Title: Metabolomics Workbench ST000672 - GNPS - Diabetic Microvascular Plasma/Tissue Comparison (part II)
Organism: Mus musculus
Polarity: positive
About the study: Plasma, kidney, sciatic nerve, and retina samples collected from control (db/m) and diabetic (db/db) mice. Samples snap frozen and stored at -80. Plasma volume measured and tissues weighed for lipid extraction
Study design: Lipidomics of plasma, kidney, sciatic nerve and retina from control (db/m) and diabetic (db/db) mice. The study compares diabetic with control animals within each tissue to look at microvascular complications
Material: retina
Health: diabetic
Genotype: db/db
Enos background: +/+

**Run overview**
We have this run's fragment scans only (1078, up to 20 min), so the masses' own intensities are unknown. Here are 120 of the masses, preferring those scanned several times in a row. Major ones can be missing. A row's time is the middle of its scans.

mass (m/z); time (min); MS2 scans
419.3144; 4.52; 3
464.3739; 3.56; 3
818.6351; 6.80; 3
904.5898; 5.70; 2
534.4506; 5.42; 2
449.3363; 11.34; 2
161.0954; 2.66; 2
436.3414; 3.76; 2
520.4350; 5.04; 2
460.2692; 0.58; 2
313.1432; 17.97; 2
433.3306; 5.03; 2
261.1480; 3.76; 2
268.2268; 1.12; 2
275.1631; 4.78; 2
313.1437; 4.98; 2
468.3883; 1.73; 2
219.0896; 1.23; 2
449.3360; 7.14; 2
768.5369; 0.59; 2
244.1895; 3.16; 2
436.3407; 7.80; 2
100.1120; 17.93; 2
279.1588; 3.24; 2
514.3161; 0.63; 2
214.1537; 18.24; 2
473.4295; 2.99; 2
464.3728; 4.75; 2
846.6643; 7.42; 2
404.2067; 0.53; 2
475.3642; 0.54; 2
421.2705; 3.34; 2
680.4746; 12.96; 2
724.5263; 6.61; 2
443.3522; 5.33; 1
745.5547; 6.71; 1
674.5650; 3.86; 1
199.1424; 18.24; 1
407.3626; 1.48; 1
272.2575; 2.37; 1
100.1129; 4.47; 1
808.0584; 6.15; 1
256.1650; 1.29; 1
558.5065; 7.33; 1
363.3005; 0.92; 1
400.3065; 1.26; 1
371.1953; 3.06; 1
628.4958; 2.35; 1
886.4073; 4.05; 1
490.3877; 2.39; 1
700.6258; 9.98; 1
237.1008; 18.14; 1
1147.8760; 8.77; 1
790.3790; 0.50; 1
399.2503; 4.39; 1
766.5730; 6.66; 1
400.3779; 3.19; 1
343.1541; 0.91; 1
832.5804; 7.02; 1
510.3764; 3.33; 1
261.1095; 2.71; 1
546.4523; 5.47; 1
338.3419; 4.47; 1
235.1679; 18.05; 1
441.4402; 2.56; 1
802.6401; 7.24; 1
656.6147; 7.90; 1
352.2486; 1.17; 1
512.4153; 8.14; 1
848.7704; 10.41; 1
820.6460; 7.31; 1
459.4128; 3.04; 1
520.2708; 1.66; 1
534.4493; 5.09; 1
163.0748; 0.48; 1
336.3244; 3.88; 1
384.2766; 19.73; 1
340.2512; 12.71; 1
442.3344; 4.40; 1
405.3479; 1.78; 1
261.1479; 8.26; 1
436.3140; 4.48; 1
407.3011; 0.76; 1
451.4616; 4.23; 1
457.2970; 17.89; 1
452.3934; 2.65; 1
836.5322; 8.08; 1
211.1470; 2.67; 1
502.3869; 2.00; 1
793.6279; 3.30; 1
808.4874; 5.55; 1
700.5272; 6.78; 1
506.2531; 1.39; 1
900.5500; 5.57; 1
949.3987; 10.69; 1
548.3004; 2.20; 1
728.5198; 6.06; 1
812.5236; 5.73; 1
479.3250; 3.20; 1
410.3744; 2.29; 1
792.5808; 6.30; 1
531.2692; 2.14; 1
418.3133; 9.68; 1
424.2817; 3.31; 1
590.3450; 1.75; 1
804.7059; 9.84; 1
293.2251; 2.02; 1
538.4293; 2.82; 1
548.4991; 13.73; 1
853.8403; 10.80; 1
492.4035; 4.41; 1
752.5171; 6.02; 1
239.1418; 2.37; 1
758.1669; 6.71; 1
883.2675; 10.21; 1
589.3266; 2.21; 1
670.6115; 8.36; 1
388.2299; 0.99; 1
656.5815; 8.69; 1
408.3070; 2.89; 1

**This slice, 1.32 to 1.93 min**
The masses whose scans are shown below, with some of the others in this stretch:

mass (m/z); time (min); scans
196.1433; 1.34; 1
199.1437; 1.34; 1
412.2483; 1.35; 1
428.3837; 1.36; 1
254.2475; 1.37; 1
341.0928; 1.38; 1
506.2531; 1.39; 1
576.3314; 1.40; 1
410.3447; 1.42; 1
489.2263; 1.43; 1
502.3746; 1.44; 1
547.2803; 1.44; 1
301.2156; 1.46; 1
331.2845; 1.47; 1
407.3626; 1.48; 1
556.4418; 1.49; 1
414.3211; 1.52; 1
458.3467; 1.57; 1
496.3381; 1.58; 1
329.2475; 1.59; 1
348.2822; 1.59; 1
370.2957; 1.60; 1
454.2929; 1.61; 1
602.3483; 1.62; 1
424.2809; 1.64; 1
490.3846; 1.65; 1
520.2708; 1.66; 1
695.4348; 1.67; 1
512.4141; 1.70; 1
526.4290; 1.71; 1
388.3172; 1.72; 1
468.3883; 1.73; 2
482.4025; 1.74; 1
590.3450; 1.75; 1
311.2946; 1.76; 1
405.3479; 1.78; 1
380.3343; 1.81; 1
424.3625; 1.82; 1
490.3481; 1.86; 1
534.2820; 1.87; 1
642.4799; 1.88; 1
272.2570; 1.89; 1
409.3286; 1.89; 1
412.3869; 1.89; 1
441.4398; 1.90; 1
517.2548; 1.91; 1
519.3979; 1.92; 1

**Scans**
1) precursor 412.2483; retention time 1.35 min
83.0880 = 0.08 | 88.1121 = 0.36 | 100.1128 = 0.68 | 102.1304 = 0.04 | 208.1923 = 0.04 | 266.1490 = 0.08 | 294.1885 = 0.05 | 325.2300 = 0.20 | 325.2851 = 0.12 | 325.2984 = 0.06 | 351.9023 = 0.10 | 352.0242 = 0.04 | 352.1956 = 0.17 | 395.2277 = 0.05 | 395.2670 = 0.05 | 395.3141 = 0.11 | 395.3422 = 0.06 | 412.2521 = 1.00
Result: Fragments with one fitting formula: 100.1128 C6H14N+, 88.1121 C5H14N+.

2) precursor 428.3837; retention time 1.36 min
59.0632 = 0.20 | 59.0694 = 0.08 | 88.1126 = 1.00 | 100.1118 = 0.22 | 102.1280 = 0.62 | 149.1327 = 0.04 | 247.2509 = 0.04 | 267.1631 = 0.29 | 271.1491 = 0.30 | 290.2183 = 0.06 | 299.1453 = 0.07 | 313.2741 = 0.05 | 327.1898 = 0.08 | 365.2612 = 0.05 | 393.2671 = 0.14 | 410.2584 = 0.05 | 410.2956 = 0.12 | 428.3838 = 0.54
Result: Fragments with one fitting formula: 102.1280 C6H16N+, 100.1118 C6H14N+, 88.1126 C5H14N+.

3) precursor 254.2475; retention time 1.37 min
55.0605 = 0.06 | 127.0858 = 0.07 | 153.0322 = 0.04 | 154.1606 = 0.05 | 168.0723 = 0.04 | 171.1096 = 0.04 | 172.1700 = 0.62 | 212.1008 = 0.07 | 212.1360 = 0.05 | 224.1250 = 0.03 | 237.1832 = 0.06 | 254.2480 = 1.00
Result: C16H32NO+; most likely C16H31NO as [M+H]+. No structure assigned. (p = 0.81).
Peak formulas, by exact mass: 172.1700: C10H22NO+ (loss of C6H10) | 254.2480: C16H32NO+ (precursor)

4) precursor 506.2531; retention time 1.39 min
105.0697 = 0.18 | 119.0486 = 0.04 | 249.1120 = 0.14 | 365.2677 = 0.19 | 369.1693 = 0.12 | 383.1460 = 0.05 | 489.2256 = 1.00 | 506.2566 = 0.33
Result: Best ion formula, uncertain: C30H36NO6+. (p = 0.57).
Peak formulas, by exact mass: 105.0697: C8H9+ | 119.0486: C8H7O+ | 249.1120: C14H17O4+ | 369.1693: C22H25O5+ | 383.1460: C22H23O6+ | 489.2256: C30H33O6+ (loss of NH3) | 506.2566: C30H36NO6+ (precursor)

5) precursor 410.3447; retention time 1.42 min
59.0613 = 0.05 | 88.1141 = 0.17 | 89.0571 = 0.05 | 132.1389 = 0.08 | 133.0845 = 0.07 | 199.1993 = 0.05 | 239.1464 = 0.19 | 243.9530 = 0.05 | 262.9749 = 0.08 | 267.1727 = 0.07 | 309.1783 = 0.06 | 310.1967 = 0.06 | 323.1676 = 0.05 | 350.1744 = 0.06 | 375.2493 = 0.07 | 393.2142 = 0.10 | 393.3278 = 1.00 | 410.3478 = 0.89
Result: The ion is C21H48NO6+. A better scan would help confirm this.

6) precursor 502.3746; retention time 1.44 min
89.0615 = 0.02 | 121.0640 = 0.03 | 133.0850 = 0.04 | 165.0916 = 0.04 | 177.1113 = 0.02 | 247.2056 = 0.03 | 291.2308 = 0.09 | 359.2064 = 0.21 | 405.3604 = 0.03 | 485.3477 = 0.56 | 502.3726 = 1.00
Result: C27H52NO7+; most likely C27H48O7 as [M+NH4]+. No structure assigned. (p = 0.90). Likely class: Benzene and substituted derivatives.
Candidates for C27H48O7 [M+NH4]+, with the chance of each: CCCCCCC(C)(C)c1ccc(OCCOCCOCCOCCOCCOCCO)cc1 (13%) | CCCCCCCCCc1ccc(OCCOCCOCCOCCOCCOCCO)cc1 (12%) | none of these (75%)
Peak formulas, by exact mass: 121.0640: C8H9O+ | 165.0916: C10H13O2+ | 247.2056: C17H27O+ | 359.2064: C18H31O7+ | 485.3477: C27H49O7+ (loss of NH3) | 502.3726: C27H52NO7+ (precursor)

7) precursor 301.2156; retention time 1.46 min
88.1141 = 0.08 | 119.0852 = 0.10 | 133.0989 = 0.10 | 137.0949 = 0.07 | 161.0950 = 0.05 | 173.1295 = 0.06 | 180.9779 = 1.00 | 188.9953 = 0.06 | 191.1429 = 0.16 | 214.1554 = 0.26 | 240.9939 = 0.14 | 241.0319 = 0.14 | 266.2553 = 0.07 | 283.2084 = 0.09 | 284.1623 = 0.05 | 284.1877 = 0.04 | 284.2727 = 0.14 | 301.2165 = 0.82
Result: Best ion formula, uncertain: C20H29O2+.

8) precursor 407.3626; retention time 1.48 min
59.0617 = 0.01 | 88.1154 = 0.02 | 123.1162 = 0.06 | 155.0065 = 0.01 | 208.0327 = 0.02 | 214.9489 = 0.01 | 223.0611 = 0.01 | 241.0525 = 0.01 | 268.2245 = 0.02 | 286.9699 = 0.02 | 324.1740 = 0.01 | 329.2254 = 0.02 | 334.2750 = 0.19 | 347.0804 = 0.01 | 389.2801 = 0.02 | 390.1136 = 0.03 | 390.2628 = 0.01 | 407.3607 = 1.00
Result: Best ion formula, uncertain: C25H47N2O2+. (p = 0.69).
Candidates for C25H46N2O2 [M+H]+, with the chance of each: CCCCCCCCCCCCC1CC(=O)N(C2CC(C)(C)NC(C)(C)C2)C1=O (34%) | CCCCCCCCCCCCn1c(O)cc(C2CC(C)(C)NC(C)(C)C2)c1O (11%) | CCC(C)(C)C1C(=O)N(C2CC(C)(C)NC(C)(C)C2)C(=O)C1CC(C)C(C)(C)C (7%) | CCC(CC1C(=O)N(C2CC(C)(C)NC(C)(C)C2)C(=O)C1C(C)(C)C)C(C)(C)C (5%) | none of these (43%)
Peak formulas, by exact mass: 123.1162: C9H15+ | 334.2750: C21H36NO2+ (loss of C4H11N) | 407.3607: C25H47N2O2+ (precursor)

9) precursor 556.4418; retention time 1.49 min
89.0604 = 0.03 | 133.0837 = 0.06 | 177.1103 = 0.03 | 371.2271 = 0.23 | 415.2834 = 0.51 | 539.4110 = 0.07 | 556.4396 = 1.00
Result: Best ion formula, uncertain: C28H62NO9+. A better scan would help confirm this.

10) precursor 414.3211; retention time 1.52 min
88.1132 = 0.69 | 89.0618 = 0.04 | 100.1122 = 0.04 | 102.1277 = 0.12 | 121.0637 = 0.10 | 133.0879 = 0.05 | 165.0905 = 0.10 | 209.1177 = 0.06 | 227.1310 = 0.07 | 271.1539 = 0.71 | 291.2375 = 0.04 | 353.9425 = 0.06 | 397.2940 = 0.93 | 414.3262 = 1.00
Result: Mass differences fit NH3 to 397.2940. Formula candidates: C23H44NO5+ 0.90. Assuming C23H44NO5+: assigned product ions: 397.2940 C23H41O5+, 271.1539 C14H23O5+, 209.1177 C12H17O3+, 165.0905 C10H13O2+, 121.0637 C8H9O+.

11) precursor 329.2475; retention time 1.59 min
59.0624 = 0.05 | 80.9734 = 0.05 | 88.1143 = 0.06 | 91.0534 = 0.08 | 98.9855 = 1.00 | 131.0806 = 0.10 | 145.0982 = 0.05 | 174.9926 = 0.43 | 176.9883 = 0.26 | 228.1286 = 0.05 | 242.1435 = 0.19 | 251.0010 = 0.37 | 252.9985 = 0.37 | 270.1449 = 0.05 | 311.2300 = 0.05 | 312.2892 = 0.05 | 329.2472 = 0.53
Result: Best ion formula, uncertain: C22H33O2+. The call may need more than this one scan. Some main peaks are unassigned, so the spectrum may be mixed.

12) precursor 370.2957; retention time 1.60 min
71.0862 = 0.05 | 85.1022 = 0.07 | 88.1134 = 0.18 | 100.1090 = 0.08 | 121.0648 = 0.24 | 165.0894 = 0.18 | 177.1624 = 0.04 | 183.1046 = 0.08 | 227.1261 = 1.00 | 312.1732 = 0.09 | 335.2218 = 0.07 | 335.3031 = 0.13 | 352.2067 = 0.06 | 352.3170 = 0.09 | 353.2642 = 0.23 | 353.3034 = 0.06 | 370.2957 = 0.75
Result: C21H40NO4+; most likely C21H36O4 as [M+NH4]+. No structure assigned. A better scan would help confirm this. (p = 0.89).
Candidates for C21H36O4 [M+NH4]+, with the chance of each: CCCCCCC(C)(C)c1ccc(OCCOCCOCCO)cc1 (35%) | none of these (65%)
Peak formulas, by exact mass: 71.0862: C5H11+ | 85.1022: C6H13+ | 121.0648: C8H9O+ | 177.1624: C13H21+ | 227.1261: C12H19O4+ | 370.2957: C21H40NO4+ (precursor)

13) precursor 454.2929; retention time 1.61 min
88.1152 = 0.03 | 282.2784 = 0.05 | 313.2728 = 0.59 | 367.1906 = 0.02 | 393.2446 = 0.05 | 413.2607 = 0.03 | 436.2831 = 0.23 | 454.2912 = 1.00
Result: Tentatively the lipid LPE 16:0 (C21H44NO7P, [M+H]+). (p = 0.59).
Peak formulas, by exact mass: 282.2784: C18H36NO+ | 313.2728: C19H37O3+ | 367.1906: C16H32O7P+ (loss of C5H13N) | 436.2831: C21H43NO6P+ (loss of H2O) | 454.2912: C21H45NO7P+ (precursor)

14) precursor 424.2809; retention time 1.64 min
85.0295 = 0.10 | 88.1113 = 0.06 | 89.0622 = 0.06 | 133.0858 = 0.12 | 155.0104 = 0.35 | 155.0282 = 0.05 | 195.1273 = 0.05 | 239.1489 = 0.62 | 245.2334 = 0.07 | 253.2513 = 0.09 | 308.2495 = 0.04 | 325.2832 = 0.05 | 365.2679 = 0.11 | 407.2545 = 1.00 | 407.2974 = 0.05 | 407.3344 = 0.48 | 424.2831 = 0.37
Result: Mass differences fit NH3 to 407.2545. Fragments with one fitting formula: 88.1113 C5H14N+, 85.0295 C4H5O2+.

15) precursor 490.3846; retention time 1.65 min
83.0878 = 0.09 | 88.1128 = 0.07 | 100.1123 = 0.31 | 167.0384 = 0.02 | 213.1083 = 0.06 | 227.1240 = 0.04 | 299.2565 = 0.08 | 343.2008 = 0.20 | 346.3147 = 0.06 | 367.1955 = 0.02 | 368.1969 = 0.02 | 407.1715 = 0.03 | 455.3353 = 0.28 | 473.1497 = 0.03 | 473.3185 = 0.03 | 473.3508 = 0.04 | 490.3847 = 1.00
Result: Best ion formula, uncertain: C30H52NO4+. A better scan would help confirm this.

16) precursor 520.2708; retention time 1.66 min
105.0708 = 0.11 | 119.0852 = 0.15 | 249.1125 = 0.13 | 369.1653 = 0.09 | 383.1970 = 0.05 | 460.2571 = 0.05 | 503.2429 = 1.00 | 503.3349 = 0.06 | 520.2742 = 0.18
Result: Best ion formula, uncertain: C31H38NO6+. (p = 0.58).
Peak formulas, by exact mass: 105.0708: C8H9+ | 119.0852: C9H11+ | 249.1125: C14H17O4+ | 503.2429: C31H35O6+ (loss of NH3) | 520.2742: C31H38NO6+ (precursor)

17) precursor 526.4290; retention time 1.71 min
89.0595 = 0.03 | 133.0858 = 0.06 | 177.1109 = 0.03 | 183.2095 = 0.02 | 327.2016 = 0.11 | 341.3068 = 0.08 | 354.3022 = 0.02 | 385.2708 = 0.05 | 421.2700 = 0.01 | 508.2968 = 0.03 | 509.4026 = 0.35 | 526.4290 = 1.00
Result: C27H60NO8+; most likely C27H56O8 as [M+NH4]+. No structure assigned. (p = 0.93). Likely class: Organooxygen compounds.
Candidates for C27H56O8 [M+NH4]+, with the chance of each: CCCCCCCCCCCCCOCCOCCOCCOCCOCCOCCOCCO (38%) | CC(C)CCCCCCCCCCOCCOCCOCCOCCOCCOCCOCCO (9%) | none of these (53%)
Peak formulas, by exact mass: 183.2095: C13H27+ | 327.2016: C14H31O8+ | 509.4026: C27H57O8+ (loss of NH3) | 526.4290: C27H60NO8+ (precursor)

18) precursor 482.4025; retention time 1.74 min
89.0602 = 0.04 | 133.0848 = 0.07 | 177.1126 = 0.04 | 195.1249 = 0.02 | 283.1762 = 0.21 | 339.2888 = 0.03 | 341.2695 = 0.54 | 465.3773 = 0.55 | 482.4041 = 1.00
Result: Mass differences fit NH3 to 465.3773. Fragments with one fitting formula: 89.0602 C4H9O2+.

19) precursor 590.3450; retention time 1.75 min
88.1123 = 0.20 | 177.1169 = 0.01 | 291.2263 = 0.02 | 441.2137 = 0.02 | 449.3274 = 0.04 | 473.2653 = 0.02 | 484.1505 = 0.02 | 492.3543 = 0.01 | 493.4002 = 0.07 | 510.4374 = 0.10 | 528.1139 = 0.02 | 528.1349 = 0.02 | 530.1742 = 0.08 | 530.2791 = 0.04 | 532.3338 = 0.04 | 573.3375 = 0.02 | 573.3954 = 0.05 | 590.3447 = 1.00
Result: Mass differences fit C2H8NO4P to 449.3274. Fragments with one fitting formula: 88.1123 C5H14N+.

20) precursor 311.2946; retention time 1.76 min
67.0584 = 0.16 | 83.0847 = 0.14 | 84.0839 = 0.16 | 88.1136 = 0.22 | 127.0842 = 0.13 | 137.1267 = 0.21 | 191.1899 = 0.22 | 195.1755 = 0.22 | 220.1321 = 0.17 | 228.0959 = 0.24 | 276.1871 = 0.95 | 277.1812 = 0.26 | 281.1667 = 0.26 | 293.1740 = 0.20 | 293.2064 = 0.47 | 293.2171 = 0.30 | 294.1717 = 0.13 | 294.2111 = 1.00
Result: Best ion formula, uncertain: C20H39O2+.

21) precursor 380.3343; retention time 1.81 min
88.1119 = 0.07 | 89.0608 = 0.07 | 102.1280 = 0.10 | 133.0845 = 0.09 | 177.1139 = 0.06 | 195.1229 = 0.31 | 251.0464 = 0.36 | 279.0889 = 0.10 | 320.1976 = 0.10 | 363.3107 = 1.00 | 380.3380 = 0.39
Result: [M+NH4]+ of C20H42O5; probably 3,6,9,12-Tetraoxatetracosan-1-ol, CCCCCCCCCCCCOCCOCCOCCOCCO or a near isomer. (p = 0.77). Likely class: Organooxygen compounds.
Peak formulas, by exact mass: 195.1229: C8H19O5+ | 363.3107: C20H43O5+ (loss of NH3) | 380.3380: C20H46NO5+ (precursor)

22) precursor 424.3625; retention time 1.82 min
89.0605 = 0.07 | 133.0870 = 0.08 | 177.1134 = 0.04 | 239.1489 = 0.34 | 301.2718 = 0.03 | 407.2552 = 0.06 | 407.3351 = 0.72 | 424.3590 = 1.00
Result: Mass differences fit NH3 to 407.3351. Fragments with one fitting formula: 89.0605 C4H9O2+.

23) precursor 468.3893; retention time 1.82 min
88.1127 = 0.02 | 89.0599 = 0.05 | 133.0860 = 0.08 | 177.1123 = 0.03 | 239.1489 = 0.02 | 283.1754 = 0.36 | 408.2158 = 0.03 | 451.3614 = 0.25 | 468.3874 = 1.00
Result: [M+NH4]+ of C24H50O7; a weak lead is Hexaethylene glycol monododecyl ether, CCCCCCCCCCCCOCCOCCOCCOCCOCCOCCO or something close to it. (p = 0.51). Likely class: Organooxygen compounds.
Candidates for C24H50O7 [M+NH4]+, with the chance of each: Hexaethylene glycol monododecyl ether, CCCCCCCCCCCCOCCOCCOCCOCCOCCOCCO (27%) | CCCCCCCCCCC(C)OCCOCCOCCOCCOCCOCCO (in silico) (4%) | CCCCCCCC(CCCC)OCCOCCOCCOCCOCCOCCO (3%) | none of these (66%)
Peak formulas, by exact mass: 239.1489: C10H23O6+ | 283.1754: C12H27O7+ | 451.3614: C24H51O7+ (loss of NH3) | 468.3874: C24H54NO7+ (precursor)

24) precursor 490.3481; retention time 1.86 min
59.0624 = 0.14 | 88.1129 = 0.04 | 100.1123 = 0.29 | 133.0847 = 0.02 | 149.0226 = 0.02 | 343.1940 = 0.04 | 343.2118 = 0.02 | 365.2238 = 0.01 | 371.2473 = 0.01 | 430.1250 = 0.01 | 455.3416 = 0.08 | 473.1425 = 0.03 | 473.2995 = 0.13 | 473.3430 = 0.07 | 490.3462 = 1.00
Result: Fragments with one fitting formula: 100.1123 C6H14N+, 88.1129 C5H14N+.

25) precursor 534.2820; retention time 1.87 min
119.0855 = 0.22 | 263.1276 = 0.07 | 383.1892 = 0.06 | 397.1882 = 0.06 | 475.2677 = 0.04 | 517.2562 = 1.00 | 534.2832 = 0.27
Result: Mass differences fit NH3 to 517.2562. Fragments with one fitting formula: 119.0855 C9H11+. Formula candidates: C27H40N3O8+ 0.19.

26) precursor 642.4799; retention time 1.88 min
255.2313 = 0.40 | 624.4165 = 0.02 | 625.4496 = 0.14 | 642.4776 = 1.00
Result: [M+NH4]+ of C32H64O11; probably CCCCCCCCCCCCCC(=O)OCCOCCOCCOCCOCCOCCOCCOCCOCCO or a near isomer. (p = 0.70). Likely class: Fatty Acyls.
Peak formulas, by exact mass: 255.2313: C16H31O2+ | 625.4496: C32H65O11+ (loss of NH3) | 642.4776: C32H68NO11+ (precursor)

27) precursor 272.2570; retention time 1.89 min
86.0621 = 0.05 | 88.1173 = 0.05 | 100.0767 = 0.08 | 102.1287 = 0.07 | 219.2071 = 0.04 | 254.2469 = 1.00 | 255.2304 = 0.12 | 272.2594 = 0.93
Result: Best ion formula, uncertain: C16H34NO2+. Another ion of the same compound would help confirm this. (p = 0.77).
Peak formulas, by exact mass: 100.0767: C5H10NO+ | 102.1287: C6H16N+ | 254.2469: C16H32NO+ (loss of H2O) | 255.2304: C16H31O2+ (loss of NH3) | 272.2594: C16H34NO2+ (precursor)

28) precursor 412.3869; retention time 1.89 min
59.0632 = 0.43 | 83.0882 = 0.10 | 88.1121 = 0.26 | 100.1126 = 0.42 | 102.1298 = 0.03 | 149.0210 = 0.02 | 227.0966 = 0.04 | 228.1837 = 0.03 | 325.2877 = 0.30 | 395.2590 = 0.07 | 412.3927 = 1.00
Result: Fragments with one fitting formula: 100.1126 C6H14N+, 88.1121 C5H14N+.

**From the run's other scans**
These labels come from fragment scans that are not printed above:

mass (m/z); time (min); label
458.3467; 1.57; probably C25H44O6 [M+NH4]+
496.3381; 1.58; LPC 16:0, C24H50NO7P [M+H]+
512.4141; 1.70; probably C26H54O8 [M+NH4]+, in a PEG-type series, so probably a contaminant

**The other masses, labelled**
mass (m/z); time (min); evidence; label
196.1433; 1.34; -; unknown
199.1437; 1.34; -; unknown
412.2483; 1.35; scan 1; unknown
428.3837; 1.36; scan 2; unknown
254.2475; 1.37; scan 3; probably C16H31NO [M+H]+
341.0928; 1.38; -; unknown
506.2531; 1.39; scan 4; tentatively C30H36NO6+
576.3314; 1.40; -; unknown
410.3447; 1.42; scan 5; probably C21H48NO6+
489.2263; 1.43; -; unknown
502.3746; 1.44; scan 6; probably C27H48O7 [M+NH4]+
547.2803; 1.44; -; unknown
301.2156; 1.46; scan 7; tentatively C20H29O2+
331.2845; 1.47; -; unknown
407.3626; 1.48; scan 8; tentatively C25H47N2O2+
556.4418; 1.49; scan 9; tentatively C28H62NO9+, in a PEG-type series, so probably a contaminant
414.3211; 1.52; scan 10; unknown
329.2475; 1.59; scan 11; tentatively C22H33O2+ (the spectrum may be mixed)
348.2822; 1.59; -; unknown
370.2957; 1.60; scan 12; probably C21H36O4 [M+NH4]+
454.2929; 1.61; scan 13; tentatively LPE 16:0, C21H44NO7P [M+H]+
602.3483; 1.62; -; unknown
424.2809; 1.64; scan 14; unknown
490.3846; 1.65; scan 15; tentatively C30H52NO4+
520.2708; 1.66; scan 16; tentatively C31H38NO6+
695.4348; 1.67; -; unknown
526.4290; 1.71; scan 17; probably C27H56O8 [M+NH4]+
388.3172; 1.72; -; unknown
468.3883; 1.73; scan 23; tentatively Hexaethylene glycol monododecyl ether or an isomer, C24H50O7 [M+NH4]+, usually a lab contaminant
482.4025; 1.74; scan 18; unknown
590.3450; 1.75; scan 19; unknown
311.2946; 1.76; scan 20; tentatively C20H39O2+
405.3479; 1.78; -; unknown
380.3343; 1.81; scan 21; likely 3,6,9,12-Tetraoxatetracosan-1-ol or an isomer, C20H42O5 [M+NH4]+, usually a lab contaminant
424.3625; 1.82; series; likely an ethoxylated polymer, in a series with steps of C2H4O
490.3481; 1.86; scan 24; unknown
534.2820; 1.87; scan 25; unknown
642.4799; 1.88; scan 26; likely CCCCCCCCCCCCCC(=O)OCCOCCOCCOCCOCCOCCOCCOCCOCCO or an isomer, C32H64O11 [M+NH4]+, usually a lab contaminant
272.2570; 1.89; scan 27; tentatively C16H34NO2+
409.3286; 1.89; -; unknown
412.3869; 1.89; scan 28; unknown
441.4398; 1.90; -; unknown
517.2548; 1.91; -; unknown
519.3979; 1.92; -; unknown